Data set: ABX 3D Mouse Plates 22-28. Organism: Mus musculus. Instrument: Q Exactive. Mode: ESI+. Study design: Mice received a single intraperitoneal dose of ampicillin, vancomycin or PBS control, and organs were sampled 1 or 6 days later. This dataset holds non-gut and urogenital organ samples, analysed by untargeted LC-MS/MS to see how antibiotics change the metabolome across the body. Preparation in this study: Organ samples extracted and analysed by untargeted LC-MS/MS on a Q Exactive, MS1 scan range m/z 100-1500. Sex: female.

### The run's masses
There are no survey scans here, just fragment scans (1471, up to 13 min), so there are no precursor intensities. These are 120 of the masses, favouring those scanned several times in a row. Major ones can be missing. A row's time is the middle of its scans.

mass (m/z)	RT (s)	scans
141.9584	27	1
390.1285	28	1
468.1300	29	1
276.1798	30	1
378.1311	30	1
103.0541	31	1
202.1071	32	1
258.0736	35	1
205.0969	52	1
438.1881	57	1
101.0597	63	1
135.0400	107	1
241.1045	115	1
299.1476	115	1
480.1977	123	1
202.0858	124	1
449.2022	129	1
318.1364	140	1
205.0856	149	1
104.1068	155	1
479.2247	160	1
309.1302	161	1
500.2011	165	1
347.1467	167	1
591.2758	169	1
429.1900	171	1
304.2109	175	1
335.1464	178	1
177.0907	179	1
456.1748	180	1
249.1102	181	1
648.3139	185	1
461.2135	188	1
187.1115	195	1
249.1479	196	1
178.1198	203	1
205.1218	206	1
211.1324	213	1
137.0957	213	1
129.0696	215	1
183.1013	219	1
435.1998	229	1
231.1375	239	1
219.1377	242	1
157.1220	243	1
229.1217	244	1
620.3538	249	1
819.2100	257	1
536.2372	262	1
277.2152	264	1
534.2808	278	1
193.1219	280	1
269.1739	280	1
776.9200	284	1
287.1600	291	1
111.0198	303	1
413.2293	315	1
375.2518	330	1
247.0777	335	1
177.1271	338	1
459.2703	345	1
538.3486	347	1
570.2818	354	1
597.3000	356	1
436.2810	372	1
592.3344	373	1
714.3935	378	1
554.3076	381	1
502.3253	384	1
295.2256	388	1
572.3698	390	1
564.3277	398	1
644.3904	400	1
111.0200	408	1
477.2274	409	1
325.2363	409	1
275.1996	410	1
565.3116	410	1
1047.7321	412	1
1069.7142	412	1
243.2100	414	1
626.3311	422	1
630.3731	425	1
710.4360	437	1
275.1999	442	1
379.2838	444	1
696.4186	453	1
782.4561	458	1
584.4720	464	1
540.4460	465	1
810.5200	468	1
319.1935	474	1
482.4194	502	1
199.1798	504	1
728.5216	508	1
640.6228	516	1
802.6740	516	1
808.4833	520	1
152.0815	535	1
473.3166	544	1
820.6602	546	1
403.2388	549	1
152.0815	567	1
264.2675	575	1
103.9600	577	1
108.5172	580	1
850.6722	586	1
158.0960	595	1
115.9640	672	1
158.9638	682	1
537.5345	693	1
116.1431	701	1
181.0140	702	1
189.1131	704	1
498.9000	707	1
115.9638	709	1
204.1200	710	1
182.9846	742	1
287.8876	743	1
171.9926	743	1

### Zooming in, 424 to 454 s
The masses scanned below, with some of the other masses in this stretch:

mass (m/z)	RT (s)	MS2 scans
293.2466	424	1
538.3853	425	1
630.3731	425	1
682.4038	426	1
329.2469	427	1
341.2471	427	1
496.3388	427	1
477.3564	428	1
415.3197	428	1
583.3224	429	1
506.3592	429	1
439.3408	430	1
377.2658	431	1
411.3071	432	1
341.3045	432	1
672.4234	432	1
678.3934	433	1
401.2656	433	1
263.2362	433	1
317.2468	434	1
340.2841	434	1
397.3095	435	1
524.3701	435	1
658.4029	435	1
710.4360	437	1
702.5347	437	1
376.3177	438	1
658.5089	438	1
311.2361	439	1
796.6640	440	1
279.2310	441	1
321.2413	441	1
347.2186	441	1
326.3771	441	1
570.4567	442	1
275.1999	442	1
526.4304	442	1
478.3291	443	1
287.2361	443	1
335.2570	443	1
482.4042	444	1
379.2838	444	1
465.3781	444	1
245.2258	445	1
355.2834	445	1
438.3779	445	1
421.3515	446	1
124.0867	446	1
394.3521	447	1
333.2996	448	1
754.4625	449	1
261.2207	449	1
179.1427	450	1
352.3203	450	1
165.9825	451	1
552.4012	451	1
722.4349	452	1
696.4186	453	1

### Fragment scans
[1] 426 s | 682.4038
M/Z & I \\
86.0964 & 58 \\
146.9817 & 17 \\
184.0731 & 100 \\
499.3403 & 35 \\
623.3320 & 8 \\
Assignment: Composition C34H62NNaO9P+; not identified further. Confidence 0.91.
Fragment ions:
- m/z 86.0964 C5H12N+
- m/z 146.9817 C2H5NaO4P+
- m/z 623.3320 C31H53NaO9P+ loss of C3H9N

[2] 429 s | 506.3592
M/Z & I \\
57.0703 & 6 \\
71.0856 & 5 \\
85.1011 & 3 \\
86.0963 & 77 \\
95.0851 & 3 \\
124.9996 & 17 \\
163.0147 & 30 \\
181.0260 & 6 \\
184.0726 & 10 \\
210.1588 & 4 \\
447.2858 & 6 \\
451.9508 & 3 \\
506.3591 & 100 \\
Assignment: Composition C26H53NO6P+; not identified further. Confidence 1.00. Likely class: Glycerophospholipids.
Fragment ions:
- m/z 57.0703 C4H9+
- m/z 71.0856 C5H11+
- m/z 85.1011 C6H13+
- m/z 86.0963 C5H12N+
- m/z 95.0851 C7H11+
- m/z 124.9996 C2H6O4P+
- m/z 163.0147 C5H8O4P+
- m/z 181.0260 C5H10O5P+
- m/z 184.0726 C5H15NO4P+
- m/z 447.2858 C23H44O6P+ loss of C3H9N
- m/z 506.3591 C26H53NO6P+ (precursor)

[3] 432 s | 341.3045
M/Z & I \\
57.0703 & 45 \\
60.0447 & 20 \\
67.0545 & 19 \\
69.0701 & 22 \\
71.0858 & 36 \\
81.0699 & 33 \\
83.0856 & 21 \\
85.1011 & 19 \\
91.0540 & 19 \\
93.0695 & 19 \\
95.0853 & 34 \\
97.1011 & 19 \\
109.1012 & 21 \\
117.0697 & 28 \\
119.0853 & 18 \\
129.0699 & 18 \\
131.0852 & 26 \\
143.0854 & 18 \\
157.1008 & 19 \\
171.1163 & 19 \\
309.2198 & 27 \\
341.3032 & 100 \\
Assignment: Composition C21H41O3+; not identified further. Possibly formed in the source. Confidence 1.00.
Fragment ions:
- m/z 57.0703 C4H9+
- m/z 67.0545 C5H7+
- m/z 69.0701 C5H9+
- m/z 71.0858 C5H11+
- m/z 81.0699 C6H9+
- m/z 83.0856 C6H11+
- m/z 85.1011 C6H13+
- m/z 91.0540 C7H7+
- m/z 93.0695 C7H9+
- m/z 95.0853 C7H11+
- m/z 97.1011 C7H13+
- m/z 109.1012 C8H13+
- m/z 117.0697 C9H9+
- m/z 119.0853 C9H11+
- m/z 131.0852 C10H11+
- m/z 341.3032 C21H41O3+ (precursor)

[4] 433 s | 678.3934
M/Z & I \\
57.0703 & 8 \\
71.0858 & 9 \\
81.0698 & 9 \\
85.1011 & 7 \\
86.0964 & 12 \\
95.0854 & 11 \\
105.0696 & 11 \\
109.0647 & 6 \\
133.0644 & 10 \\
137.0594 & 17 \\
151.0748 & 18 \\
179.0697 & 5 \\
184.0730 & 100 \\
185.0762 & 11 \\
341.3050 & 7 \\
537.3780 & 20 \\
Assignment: Composition C33H61NO11P+; not identified further. Confidence 0.91.
Fragment ions:
- m/z 57.0703 C4H9+
- m/z 71.0858 C5H11+
- m/z 81.0698 C6H9+
- m/z 85.1011 C6H13+
- m/z 86.0964 C5H12N+
- m/z 95.0854 C7H11+
- m/z 105.0696 C8H9+
- m/z 109.0647 C7H9O+
- m/z 133.0644 C9H9O+
- m/z 137.0594 C8H9O2+
- m/z 151.0748 C9H11O2+
- m/z 179.0697 C10H11O3+
- m/z 184.0730 C5H15NO4P+
- m/z 341.3050 C21H41O3+
- m/z 537.3780 C31H53O7+

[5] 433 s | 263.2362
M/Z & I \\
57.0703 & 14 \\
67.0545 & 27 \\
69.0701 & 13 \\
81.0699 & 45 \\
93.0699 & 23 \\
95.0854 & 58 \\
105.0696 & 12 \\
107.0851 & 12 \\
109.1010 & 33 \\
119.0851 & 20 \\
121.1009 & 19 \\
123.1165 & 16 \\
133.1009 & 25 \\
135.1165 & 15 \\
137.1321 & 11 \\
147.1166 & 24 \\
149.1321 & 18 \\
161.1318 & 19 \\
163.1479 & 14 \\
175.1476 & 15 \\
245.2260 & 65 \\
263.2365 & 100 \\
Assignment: Composition C18H31O+; not identified further. Confidence 1.00.
Fragment ions:
- m/z 57.0703 C4H9+
- m/z 67.0545 C5H7+
- m/z 69.0701 C5H9+
- m/z 81.0699 C6H9+
- m/z 93.0699 C7H9+
- m/z 95.0854 C7H11+
- m/z 105.0696 C8H9+
- m/z 107.0851 C8H11+
- m/z 109.1010 C8H13+
- m/z 119.0851 C9H11+
- m/z 121.1009 C9H13+
- m/z 123.1165 C9H15+
- m/z 133.1009 C10H13+
- m/z 135.1165 C10H15+
- m/z 137.1321 C10H17+
- m/z 147.1166 C11H15+
- m/z 149.1321 C11H17+
- m/z 161.1318 C12H17+
- m/z 163.1479 C12H19+
- m/z 175.1476 C13H19+ loss of C5H12O
- m/z 245.2260 C18H29+ loss of H2O
- m/z 263.2365 C18H31O+ (precursor)

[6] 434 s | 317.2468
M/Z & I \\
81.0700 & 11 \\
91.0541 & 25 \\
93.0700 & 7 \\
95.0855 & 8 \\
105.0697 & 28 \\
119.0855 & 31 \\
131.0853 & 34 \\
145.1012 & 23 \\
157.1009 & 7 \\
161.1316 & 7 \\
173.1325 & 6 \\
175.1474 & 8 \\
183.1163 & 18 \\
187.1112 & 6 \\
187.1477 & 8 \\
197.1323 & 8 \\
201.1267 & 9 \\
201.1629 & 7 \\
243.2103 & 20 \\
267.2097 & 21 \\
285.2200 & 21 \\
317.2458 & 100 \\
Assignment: Composition C21H33O2+; not identified further. Confidence 1.00.
Fragment ions:
- m/z 81.0700 C6H9+
- m/z 91.0541 C7H7+
- m/z 93.0700 C7H9+
- m/z 95.0855 C7H11+
- m/z 105.0697 C8H9+
- m/z 119.0855 C9H11+
- m/z 131.0853 C10H11+
- m/z 145.1012 C11H13+
- m/z 157.1009 C12H13+
- m/z 161.1316 C12H17+
- m/z 173.1325 C13H17+
- m/z 175.1474 C13H19+
- m/z 187.1112 C13H15O+
- m/z 187.1477 C14H19+
- m/z 201.1267 C14H17O+
- m/z 201.1629 C15H21+
- m/z 243.2103 C18H27+ loss of C3H6O2
- m/z 267.2097 C20H27+
- m/z 285.2200 C20H29O+ loss of CH4O
- m/z 317.2458 C21H33O2+ (precursor)

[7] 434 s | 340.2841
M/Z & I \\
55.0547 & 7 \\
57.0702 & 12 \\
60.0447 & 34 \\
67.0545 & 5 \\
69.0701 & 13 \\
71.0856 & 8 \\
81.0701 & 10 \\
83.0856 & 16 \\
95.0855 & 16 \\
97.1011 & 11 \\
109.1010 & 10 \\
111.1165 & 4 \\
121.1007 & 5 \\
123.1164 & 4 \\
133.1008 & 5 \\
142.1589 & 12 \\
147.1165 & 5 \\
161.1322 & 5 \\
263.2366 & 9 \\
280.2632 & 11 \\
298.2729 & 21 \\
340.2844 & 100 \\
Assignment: Composition C20H38NO3+; not identified further. Confidence 1.00.
Fragment ions:
- m/z 55.0547 C4H7+
- m/z 57.0702 C4H9+
- m/z 60.0447 C2H6NO+
- m/z 67.0545 C5H7+
- m/z 69.0701 C5H9+
- m/z 71.0856 C5H11+
- m/z 81.0701 C6H9+
- m/z 83.0856 C6H11+
- m/z 95.0855 C7H11+
- m/z 97.1011 C7H13+
- m/z 109.1010 C8H13+
- m/z 111.1165 C8H15+
- m/z 121.1007 C9H13+
- m/z 123.1164 C9H15+
- m/z 133.1008 C10H13+
- m/z 142.1589 C9H20N+
- m/z 147.1165 C11H15+
- m/z 161.1322 C12H17+
- m/z 263.2366 C18H31O+ loss of C2H7NO2
- m/z 280.2632 C18H34NO+ loss of C2H4O2
- m/z 298.2729 C18H36NO2+ loss of C2H2O
- m/z 340.2844 C20H38NO3+ (precursor)

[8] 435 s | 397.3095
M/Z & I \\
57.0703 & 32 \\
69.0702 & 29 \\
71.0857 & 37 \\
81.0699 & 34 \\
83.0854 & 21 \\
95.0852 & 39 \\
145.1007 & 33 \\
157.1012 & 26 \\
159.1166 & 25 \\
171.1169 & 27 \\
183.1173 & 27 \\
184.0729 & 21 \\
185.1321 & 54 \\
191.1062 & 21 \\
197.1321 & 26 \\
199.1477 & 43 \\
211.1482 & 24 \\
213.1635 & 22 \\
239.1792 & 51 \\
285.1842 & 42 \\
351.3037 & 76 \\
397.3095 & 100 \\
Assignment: Composition C27H41O2+; not identified further. Confidence 0.94. Likely class: Steroids and steroid derivatives.
Fragment ions:
- m/z 57.0703 C4H9+
- m/z 69.0702 C5H9+
- m/z 71.0857 C5H11+
- m/z 81.0699 C6H9+
- m/z 83.0854 C6H11+
- m/z 95.0852 C7H11+
- m/z 145.1007 C11H13+
- m/z 157.1012 C12H13+
- m/z 159.1166 C12H15+
- m/z 171.1169 C13H15+
- m/z 183.1173 C14H15+
- m/z 185.1321 C14H17+
- m/z 191.1062 C12H15O2+
- m/z 197.1321 C15H17+
- m/z 199.1477 C15H19+
- m/z 211.1482 C16H19+
- m/z 213.1635 C16H21+
- m/z 239.1792 C18H23+
- m/z 285.1842 C19H25O2+
- m/z 351.3037 C26H39+ loss of CH2O2
- m/z 397.3095 C27H41O2+ (precursor)

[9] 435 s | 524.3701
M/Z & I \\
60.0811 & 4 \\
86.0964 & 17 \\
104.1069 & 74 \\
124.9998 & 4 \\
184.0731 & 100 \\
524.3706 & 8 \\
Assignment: Fragments are those of a lysophosphatidylcholine. Mass fits LPC 18:0, C26H54NO7P, as [M+H]+. The spectrum gives chain length, not branching or attachment site.
Fragment ions:
- m/z 60.0811 C3H10N+
- m/z 86.0964 C5H12N+
- m/z 104.1069 C5H14NO+
- m/z 124.9998 C2H6O4P+
- m/z 184.0731 C5H15NO4P+
- m/z 524.3706 C26H55NO7P+ (precursor)

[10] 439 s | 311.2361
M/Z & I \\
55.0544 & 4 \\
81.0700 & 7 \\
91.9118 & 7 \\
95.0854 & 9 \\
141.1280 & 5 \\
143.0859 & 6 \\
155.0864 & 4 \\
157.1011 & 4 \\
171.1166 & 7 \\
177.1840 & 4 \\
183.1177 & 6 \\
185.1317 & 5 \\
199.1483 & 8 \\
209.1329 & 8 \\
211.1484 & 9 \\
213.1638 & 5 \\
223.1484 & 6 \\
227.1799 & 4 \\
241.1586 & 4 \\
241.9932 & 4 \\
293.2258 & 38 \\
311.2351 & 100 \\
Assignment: Composition C22H31O+; not identified further. Confidence 0.99.
Fragment ions:
- m/z 55.0544 C4H7+
- m/z 81.0700 C6H9+
- m/z 95.0854 C7H11+
- m/z 141.1280 C9H17O+
- m/z 143.0859 C11H11+
- m/z 157.1011 C12H13+
- m/z 171.1166 C13H15+
- m/z 185.1317 C14H17+
- m/z 199.1483 C15H19+
- m/z 209.1329 C16H17+
- m/z 211.1484 C16H19+
- m/z 213.1638 C16H21+ loss of C6H10O
- m/z 223.1484 C17H19+ loss of C5H12O
- m/z 227.1799 C17H23+ loss of C5H8O
- m/z 241.1586 C17H21O+ loss of C5H10
- m/z 293.2258 C22H29+ loss of H2O
- m/z 311.2351 C22H31O+ (precursor)

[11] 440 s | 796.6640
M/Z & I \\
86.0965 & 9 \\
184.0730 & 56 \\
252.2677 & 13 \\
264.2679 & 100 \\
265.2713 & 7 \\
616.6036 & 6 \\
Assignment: Lipid: HexCer 18:1;O2/23:1 (C47H89NO8, [M+H]+).
Fragment ions:
- m/z 252.2677 C17H34N+
- m/z 264.2679 C18H34N+
- m/z 616.6036 C41H78NO2+

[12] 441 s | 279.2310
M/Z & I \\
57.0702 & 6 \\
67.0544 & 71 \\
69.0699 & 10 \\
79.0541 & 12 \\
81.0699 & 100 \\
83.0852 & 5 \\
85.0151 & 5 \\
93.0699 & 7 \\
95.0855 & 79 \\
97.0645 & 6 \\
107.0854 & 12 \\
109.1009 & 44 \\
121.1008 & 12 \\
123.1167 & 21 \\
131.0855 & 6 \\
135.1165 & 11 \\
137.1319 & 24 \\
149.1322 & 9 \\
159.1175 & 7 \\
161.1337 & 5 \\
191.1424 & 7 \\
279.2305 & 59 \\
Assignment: Composition C18H31O2+; not identified further. Confidence 1.00.
Fragment ions:
- m/z 57.0702 C4H9+
- m/z 67.0544 C5H7+
- m/z 69.0699 C5H9+
- m/z 79.0541 C6H7+
- m/z 81.0699 C6H9+
- m/z 83.0852 C6H11+
- m/z 93.0699 C7H9+
- m/z 95.0855 C7H11+
- m/z 97.0645 C6H9O+
- m/z 107.0854 C8H11+
- m/z 109.1009 C8H13+
- m/z 121.1008 C9H13+
- m/z 123.1167 C9H15+
- m/z 131.0855 C10H11+
- m/z 135.1165 C10H15+
- m/z 137.1319 C10H17+
- m/z 149.1322 C11H17+
- m/z 191.1424 C13H19O+ loss of C5H12O
- m/z 279.2305 C18H31O2+ (precursor)

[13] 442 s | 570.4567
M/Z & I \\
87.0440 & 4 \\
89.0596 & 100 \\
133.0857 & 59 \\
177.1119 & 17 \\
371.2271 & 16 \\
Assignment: Ion C29H64NO9+, likely [M+NH4]+ of C29H60O9; structure open. Confidence 0.96.
Fragment ions:
- m/z 87.0440 C4H7O2+
- m/z 89.0596 C4H9O2+
- m/z 133.0857 C6H13O3+
- m/z 177.1119 C8H17O4+
- m/z 371.2271 C16H35O9+
Candidates for C29H60O9 [M+NH4]+, with the chance of each:
- CCCCCCCCCCCC(C)OCCOCCOCCOCCOCCOCCOCCOCCO (0.26)
- CCCCCCCCCCCCCOCCOCCOCCOCCOCCOCCOCCOCCO (0.14)
- CCCCCCCCCCC(CC)OCCOCCOCCOCCOCCOCCOCCOCCO (in silico) (0.04)
- CCCCCCC(CCCCCC)OCCOCCOCCOCCOCCOCCOCCOCCO (in silico) (0.03)
- none of these (0.53)

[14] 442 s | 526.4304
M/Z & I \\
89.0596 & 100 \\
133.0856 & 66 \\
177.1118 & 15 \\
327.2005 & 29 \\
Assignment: Ion C27H60NO8+, likely [M+NH4]+ of C27H56O8; structure open. Confidence 0.99.
Fragment ions:
- m/z 327.2005 C14H31O8+
Candidates for C27H56O8 [M+NH4]+, with the chance of each:
- CCCCCCCCCCCCCOCCOCCOCCOCCOCCOCCOCCO (0.19)
- CCCCCCCCCCCC(C)OCCOCCOCCOCCOCCOCCOCCO (in silico) (0.10)
- none of these (0.71)

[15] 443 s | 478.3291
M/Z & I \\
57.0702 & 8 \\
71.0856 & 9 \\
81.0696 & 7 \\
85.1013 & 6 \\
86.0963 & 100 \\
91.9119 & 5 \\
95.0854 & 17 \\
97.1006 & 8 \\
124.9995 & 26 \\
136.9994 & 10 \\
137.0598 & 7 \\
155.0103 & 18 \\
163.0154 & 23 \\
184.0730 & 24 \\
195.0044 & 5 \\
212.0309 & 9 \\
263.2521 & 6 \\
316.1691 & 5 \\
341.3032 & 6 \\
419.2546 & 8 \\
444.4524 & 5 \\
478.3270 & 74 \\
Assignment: Composition C24H49NO6P+; not identified further. Confidence 1.00.
Fragment ions:
- m/z 57.0702 C4H9+
- m/z 71.0856 C5H11+
- m/z 81.0696 C6H9+
- m/z 85.1013 C6H13+
- m/z 86.0963 C5H12N+
- m/z 95.0854 C7H11+
- m/z 97.1006 C7H13+
- m/z 124.9995 C2H6O4P+
- m/z 136.9994 C3H6O4P+
- m/z 137.0598 C8H9O2+
- m/z 155.0103 C3H8O5P+
- m/z 163.0154 C5H8O4P+
- m/z 184.0730 C5H15NO4P+
- m/z 195.0044 C5H8O6P+
- m/z 212.0309 C5H11NO6P+
- m/z 341.3032 C21H41O3+
- m/z 419.2546 C21H40O6P+ loss of C3H9N
- m/z 478.3270 C24H49NO6P+ (precursor)

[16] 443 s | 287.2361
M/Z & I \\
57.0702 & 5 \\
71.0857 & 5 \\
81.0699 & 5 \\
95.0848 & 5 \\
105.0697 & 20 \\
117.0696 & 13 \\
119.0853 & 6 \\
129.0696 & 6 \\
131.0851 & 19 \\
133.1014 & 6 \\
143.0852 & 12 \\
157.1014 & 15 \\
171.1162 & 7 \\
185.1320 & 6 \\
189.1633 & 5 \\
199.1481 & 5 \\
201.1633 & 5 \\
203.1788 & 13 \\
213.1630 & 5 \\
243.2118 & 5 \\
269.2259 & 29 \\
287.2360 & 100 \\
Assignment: Composition C20H31O+; not identified further. Confidence 1.00.
Fragment ions:
- m/z 57.0702 C4H9+
- m/z 71.0857 C5H11+
- m/z 81.0699 C6H9+
- m/z 95.0848 C7H11+
- m/z 105.0697 C8H9+
- m/z 117.0696 C9H9+
- m/z 119.0853 C9H11+
- m/z 129.0696 C10H9+
- m/z 131.0851 C10H11+
- m/z 133.1014 C10H13+
- m/z 143.0852 C11H11+
- m/z 157.1014 C12H13+
- m/z 171.1162 C13H15+
- m/z 185.1320 C14H17+
- m/z 189.1633 C14H21+ loss of C6H10O
- m/z 199.1481 C15H19+ loss of C5H12O
- m/z 201.1633 C15H21+ loss of C5H10O
- m/z 203.1788 C15H23+ loss of C5H8O
- m/z 213.1630 C16H21+ loss of C4H10O
- m/z 269.2259 C20H29+ loss of H2O
- m/z 287.2360 C20H31O+ (precursor)

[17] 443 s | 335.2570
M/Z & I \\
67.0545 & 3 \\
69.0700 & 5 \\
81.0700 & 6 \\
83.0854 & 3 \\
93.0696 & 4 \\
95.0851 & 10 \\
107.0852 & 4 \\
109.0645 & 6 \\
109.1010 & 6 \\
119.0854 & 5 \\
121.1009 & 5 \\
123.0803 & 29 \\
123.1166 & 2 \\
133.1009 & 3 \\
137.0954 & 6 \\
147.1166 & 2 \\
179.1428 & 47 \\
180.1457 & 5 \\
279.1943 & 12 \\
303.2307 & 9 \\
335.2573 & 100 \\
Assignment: Composition C21H35O3+; not identified further. Confidence 1.00.
Fragment ions:
- m/z 67.0545 C5H7+
- m/z 69.0700 C5H9+
- m/z 81.0700 C6H9+
- m/z 83.0854 C6H11+
- m/z 93.0696 C7H9+
- m/z 95.0851 C7H11+
- m/z 107.0852 C8H11+
- m/z 109.0645 C7H9O+
- m/z 109.1010 C8H13+
- m/z 119.0854 C9H11+
- m/z 121.1009 C9H13+
- m/z 123.0803 C8H11O+
- m/z 123.1166 C9H15+
- m/z 133.1009 C10H13+
- m/z 137.0954 C9H13O+
- m/z 147.1166 C11H15+
- m/z 179.1428 C12H19O+
- m/z 279.1943 C17H27O3+ loss of C4H8
- m/z 303.2307 C20H31O2+ loss of CH4O
- m/z 335.2573 C21H35O3+ (precursor)

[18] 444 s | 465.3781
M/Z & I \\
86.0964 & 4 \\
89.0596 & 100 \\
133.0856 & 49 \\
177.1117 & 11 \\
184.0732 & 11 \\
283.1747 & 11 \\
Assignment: Ion C25H53O7+, likely [M+H]+ of C25H52O7; structure open. Confidence 0.97.
Fragment ions:
- m/z 283.1747 C12H27O7+
Candidates for C25H52O7 [M+H]+, with the chance of each:
- CCCCCCCCCCCCCOCCOCCOCCOCCOCCOCCO (0.18)
- CCCCCCCCCCCC(C)OCCOCCOCCOCCOCCOCCO (in silico) (0.09)
- none of these (0.73)

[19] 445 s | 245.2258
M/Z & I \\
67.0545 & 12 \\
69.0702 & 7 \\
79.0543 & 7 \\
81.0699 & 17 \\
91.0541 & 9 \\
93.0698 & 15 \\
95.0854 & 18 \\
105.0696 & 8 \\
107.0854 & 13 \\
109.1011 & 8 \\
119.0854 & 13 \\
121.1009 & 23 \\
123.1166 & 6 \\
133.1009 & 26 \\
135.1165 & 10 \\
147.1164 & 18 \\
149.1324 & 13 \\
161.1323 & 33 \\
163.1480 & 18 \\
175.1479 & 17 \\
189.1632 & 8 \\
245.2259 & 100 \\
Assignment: Composition C18H29+; not identified further. Confidence 1.00.
Fragment ions:
- m/z 67.0545 C5H7+
- m/z 69.0702 C5H9+
- m/z 79.0543 C6H7+
- m/z 81.0699 C6H9+
- m/z 91.0541 C7H7+
- m/z 93.0698 C7H9+
- m/z 95.0854 C7H11+
- m/z 105.0696 C8H9+
- m/z 107.0854 C8H11+
- m/z 109.1011 C8H13+
- m/z 119.0854 C9H11+
- m/z 121.1009 C9H13+
- m/z 123.1166 C9H15+
- m/z 133.1009 C10H13+
- m/z 135.1165 C10H15+
- m/z 147.1164 C11H15+ loss of C7H14
- m/z 149.1324 C11H17+ loss of C7H12
- m/z 161.1323 C12H17+ loss of C6H12
- m/z 163.1480 C12H19+ loss of C6H10
- m/z 175.1479 C13H19+ loss of C5H10
- m/z 189.1632 C14H21+ loss of C4H8
- m/z 245.2259 C18H29+ (precursor)

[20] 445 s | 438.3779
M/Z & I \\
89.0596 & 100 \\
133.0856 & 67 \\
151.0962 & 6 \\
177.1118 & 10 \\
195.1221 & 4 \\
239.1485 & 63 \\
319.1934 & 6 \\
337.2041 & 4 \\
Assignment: Ion C23H52NO6+, likely [M+NH4]+ of C23H48O6; structure open. Confidence 0.97. Likely class: Organooxygen compounds.
Fragment ions:
- m/z 151.0962 C6H15O4+
- m/z 195.1221 C8H19O5+
- m/z 239.1485 C10H23O6+
Candidates for C23H48O6 [M+NH4]+, with the chance of each:
- 2-[2-[2-[2-(2-tridecoxyethoxy)ethoxy]ethoxy]ethoxy]ethanol, CCCCCCCCCCCCCOCCOCCOCCOCCOCCO (0.14)
- CCCCCCCCCCCC(C)OCCOCCOCCOCCOCCO (in silico) (0.09)
- CCCCCCCC(CCCCC)OCCOCCOCCOCCOCCO (0.03)
- none of these (0.74)

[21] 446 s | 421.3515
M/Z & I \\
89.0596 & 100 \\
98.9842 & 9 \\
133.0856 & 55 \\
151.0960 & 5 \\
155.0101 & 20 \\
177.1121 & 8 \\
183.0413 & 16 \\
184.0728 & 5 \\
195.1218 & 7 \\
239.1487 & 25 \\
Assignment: Elutes with scan 20, and the two masses fit one molecule, C23H48O6, as [M+NH4]+ there and [M+H]+ here. So this ion is probably C23H49O6+.
Fragment ions:
- m/z 151.0960 C6H15O4+
- m/z 195.1218 C8H19O5+
- m/z 239.1487 C10H23O6+
Candidates for C23H48O6 [M+H]+, with the chance of each:
- 2-[2-[2-[2-(2-tridecoxyethoxy)ethoxy]ethoxy]ethoxy]ethanol, CCCCCCCCCCCCCOCCOCCOCCOCCOCCO (0.12)
- CCCCCCCCCCCC(C)OCCOCCOCCOCCOCCO (in silico) (0.03)
- none of these (0.85)

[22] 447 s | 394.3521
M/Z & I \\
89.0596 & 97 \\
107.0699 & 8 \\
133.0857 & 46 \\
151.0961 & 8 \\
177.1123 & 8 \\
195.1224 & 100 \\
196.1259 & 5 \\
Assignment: Ion C21H48NO5+, likely [M+NH4]+ of C21H44O5; structure open. Confidence 0.98.
Fragment ions:
- m/z 107.0699 C4H11O3+
- m/z 151.0961 C6H15O4+
- m/z 195.1224 C8H19O5+
Candidates for C21H44O5 [M+NH4]+, with the chance of each:
- 2-[2-[2-(2-tridecoxyethoxy)ethoxy]ethoxy]ethanol, CCCCCCCCCCCCCOCCOCCOCCOCCO (0.13)
- 2-[2-[2-(2-tridecan-7-yloxyethoxy)ethoxy]ethoxy]ethanol, CCCCCCC(CCCCCC)OCCOCCOCCOCCO (0.06)
- CCCCCCCCCCCC(C)OCCOCCOCCOCCO (in silico) (0.04)
- none of these (0.77)

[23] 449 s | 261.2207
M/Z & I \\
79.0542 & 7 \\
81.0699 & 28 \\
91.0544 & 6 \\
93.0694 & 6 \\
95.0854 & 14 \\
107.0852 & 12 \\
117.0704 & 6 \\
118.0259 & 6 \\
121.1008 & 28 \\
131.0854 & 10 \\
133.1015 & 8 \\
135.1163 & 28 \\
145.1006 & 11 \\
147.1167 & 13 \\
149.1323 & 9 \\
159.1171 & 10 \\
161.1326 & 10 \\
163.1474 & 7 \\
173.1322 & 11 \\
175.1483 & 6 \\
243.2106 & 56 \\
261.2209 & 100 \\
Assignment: Composition C18H29O+; not identified further. Confidence 1.00.
Fragment ions:
- m/z 79.0542 C6H7+
- m/z 81.0699 C6H9+
- m/z 91.0544 C7H7+
- m/z 93.0694 C7H9+
- m/z 95.0854 C7H11+
- m/z 107.0852 C8H11+
- m/z 117.0704 C9H9+
- m/z 121.1008 C9H13+
- m/z 131.0854 C10H11+
- m/z 133.1015 C10H13+
- m/z 135.1163 C10H15+
- m/z 145.1006 C11H13+
- m/z 147.1167 C11H15+
- m/z 149.1323 C11H17+
- m/z 159.1171 C12H15+
- m/z 161.1326 C12H17+
- m/z 163.1474 C12H19+ loss of C6H10O
- m/z 173.1322 C13H17+ loss of C5H12O
- m/z 175.1483 C13H19+ loss of C5H10O
- m/z 243.2106 C18H27+ loss of H2O
- m/z 261.2209 C18H29O+ (precursor)

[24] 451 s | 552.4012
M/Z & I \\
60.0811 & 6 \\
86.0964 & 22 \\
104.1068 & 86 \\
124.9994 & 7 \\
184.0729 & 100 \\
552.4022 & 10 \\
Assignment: Fragments are those of a lysophosphatidylcholine. Mass fits LPC 20:0, C28H58NO7P, as [M+H]+.
Fragment ions:
- m/z 60.0811 C3H10N+
- m/z 86.0964 C5H12N+
- m/z 104.1068 C5H14NO+
- m/z 124.9994 C2H6O4P+
- m/z 184.0729 C5H15NO4P+
- m/z 552.4022 C28H59NO7P+ (precursor)

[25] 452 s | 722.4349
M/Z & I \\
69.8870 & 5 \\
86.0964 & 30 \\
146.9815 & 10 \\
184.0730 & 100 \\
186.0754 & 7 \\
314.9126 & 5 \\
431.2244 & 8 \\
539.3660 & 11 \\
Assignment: Candidate ion formulas, none certain: C37H66NNaO9P+, score 0.41. By mass alone: 86.0964 C5H12N+.

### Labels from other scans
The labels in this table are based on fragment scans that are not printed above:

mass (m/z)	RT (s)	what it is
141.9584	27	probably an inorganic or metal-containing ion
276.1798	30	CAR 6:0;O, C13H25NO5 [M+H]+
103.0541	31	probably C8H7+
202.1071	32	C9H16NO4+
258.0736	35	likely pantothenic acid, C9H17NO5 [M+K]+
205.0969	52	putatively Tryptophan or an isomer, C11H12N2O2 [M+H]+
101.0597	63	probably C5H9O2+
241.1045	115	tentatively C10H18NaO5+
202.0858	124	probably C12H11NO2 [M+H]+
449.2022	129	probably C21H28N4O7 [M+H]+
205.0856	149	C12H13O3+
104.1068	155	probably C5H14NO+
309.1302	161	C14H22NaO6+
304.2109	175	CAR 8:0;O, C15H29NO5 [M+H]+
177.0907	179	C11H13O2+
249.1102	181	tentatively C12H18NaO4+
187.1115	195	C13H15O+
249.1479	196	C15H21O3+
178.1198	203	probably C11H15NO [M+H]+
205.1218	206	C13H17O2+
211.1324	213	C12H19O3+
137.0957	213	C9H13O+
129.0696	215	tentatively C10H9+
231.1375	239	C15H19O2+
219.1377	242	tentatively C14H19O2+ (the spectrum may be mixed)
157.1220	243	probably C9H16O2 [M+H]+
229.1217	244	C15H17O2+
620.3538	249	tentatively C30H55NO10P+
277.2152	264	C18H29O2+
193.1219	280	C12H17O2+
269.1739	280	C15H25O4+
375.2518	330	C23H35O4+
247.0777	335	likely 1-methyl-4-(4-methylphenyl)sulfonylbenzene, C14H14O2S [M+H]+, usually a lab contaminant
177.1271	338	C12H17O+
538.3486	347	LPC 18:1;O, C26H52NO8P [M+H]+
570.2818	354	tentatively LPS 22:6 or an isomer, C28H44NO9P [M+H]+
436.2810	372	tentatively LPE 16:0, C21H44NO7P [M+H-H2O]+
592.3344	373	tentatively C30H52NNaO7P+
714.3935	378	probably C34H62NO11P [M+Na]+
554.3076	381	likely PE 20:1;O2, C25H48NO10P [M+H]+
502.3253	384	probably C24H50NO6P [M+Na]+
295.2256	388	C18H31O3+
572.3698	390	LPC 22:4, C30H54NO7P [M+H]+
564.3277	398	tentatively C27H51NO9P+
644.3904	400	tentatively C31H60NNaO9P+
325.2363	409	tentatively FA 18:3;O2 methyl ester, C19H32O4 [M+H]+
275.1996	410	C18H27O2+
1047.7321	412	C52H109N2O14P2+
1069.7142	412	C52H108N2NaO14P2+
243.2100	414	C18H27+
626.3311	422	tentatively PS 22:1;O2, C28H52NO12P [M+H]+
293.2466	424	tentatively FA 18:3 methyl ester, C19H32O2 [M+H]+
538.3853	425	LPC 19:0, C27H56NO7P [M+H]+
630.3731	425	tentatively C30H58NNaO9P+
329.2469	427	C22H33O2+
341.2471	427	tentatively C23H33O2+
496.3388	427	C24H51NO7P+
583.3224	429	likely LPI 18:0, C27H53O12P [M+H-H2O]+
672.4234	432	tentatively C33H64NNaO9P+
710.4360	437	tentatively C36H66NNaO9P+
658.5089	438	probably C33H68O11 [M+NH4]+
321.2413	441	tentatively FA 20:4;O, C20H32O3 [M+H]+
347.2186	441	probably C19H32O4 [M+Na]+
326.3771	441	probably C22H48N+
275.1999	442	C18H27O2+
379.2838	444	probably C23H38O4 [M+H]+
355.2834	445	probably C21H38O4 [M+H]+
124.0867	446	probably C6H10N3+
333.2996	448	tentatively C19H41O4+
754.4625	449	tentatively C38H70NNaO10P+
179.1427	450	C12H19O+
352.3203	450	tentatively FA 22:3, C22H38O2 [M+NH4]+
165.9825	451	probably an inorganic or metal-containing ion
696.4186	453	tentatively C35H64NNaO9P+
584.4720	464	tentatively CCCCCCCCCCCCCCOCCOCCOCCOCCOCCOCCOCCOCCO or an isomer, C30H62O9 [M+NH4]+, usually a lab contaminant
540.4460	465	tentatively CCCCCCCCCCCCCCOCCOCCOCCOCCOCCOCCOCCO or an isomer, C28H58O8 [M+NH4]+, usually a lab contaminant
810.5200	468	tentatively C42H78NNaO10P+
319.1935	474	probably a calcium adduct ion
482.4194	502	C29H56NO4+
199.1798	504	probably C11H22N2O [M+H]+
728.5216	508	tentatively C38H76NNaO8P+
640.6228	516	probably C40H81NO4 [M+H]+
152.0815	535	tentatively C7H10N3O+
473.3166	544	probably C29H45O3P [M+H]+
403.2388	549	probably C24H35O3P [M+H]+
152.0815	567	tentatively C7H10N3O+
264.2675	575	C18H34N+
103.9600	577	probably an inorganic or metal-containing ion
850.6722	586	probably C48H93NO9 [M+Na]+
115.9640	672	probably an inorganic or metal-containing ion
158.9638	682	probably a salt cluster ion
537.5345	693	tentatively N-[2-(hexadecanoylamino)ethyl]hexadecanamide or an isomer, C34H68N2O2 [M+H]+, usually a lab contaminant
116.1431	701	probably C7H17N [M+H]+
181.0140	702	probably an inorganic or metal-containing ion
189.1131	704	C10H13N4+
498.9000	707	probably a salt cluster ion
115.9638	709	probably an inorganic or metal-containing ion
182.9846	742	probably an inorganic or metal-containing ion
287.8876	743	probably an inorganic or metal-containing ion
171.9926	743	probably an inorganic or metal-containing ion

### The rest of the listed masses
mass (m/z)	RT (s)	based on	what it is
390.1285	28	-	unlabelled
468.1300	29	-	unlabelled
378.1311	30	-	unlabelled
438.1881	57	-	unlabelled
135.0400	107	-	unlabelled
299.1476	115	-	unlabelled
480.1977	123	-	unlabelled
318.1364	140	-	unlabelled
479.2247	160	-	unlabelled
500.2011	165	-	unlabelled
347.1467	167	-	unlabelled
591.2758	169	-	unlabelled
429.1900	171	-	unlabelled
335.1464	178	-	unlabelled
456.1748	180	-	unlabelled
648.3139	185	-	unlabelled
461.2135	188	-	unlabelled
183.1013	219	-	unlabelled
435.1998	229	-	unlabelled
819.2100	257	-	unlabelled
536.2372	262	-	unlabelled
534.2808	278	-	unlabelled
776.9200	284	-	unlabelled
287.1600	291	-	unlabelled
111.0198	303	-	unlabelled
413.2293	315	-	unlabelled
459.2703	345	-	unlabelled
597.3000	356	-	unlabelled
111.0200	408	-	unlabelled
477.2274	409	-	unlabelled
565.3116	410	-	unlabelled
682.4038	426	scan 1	C34H62NNaO9P+
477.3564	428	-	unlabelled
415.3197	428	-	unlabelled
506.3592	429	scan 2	C26H53NO6P+
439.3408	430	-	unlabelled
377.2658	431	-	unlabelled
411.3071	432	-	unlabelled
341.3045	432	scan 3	C21H41O3+
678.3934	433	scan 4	C33H61NO11P+
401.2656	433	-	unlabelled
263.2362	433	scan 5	C18H31O+
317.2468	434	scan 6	C21H33O2+
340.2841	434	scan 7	C20H38NO3+
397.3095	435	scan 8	C27H41O2+
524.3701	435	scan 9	LPC 18:0, C26H54NO7P [M+H]+
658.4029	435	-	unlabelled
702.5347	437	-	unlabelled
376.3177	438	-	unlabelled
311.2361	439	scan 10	C22H31O+
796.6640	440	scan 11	HexCer 18:1;O2/23:1, C47H89NO8 [M+H]+
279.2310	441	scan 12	C18H31O2+
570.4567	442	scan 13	probably C29H60O9 [M+NH4]+, in a PEG-type series, so probably a contaminant
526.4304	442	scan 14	probably C27H56O8 [M+NH4]+, in a PEG-type series, so probably a contaminant
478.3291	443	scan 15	C24H49NO6P+
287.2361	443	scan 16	C20H31O+
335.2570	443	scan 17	C21H35O3+
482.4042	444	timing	probably [M+NH4]+ of the molecule that gives 465.3781 (C25H52O7)
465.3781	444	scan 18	probably C25H52O7 [M+H]+
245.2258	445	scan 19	C18H29+
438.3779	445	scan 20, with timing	probably [M+NH4]+ of the molecule that gives 421.3515 (C23H48O6)
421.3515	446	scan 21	probably C23H48O6 [M+H]+
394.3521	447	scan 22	probably C21H44O5 [M+NH4]+, in a PEG-type series, so probably a contaminant
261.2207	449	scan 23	C18H29O+
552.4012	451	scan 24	LPC 20:0, C28H58NO7P [M+H]+
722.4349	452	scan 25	unlabelled
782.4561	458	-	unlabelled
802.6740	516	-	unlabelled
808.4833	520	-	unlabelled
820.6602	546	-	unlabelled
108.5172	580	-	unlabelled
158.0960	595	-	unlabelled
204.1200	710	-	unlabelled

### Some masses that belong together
- At 444 s, 2 masses probably come from one molecule, C25H52O7: 465.3781 [M+H]+ and 482.4042 [M+NH4]+.
- At 446 s, 2 masses probably come from one molecule, C23H48O6: 421.3515 [M+H]+ and 438.3779 [M+NH4]+.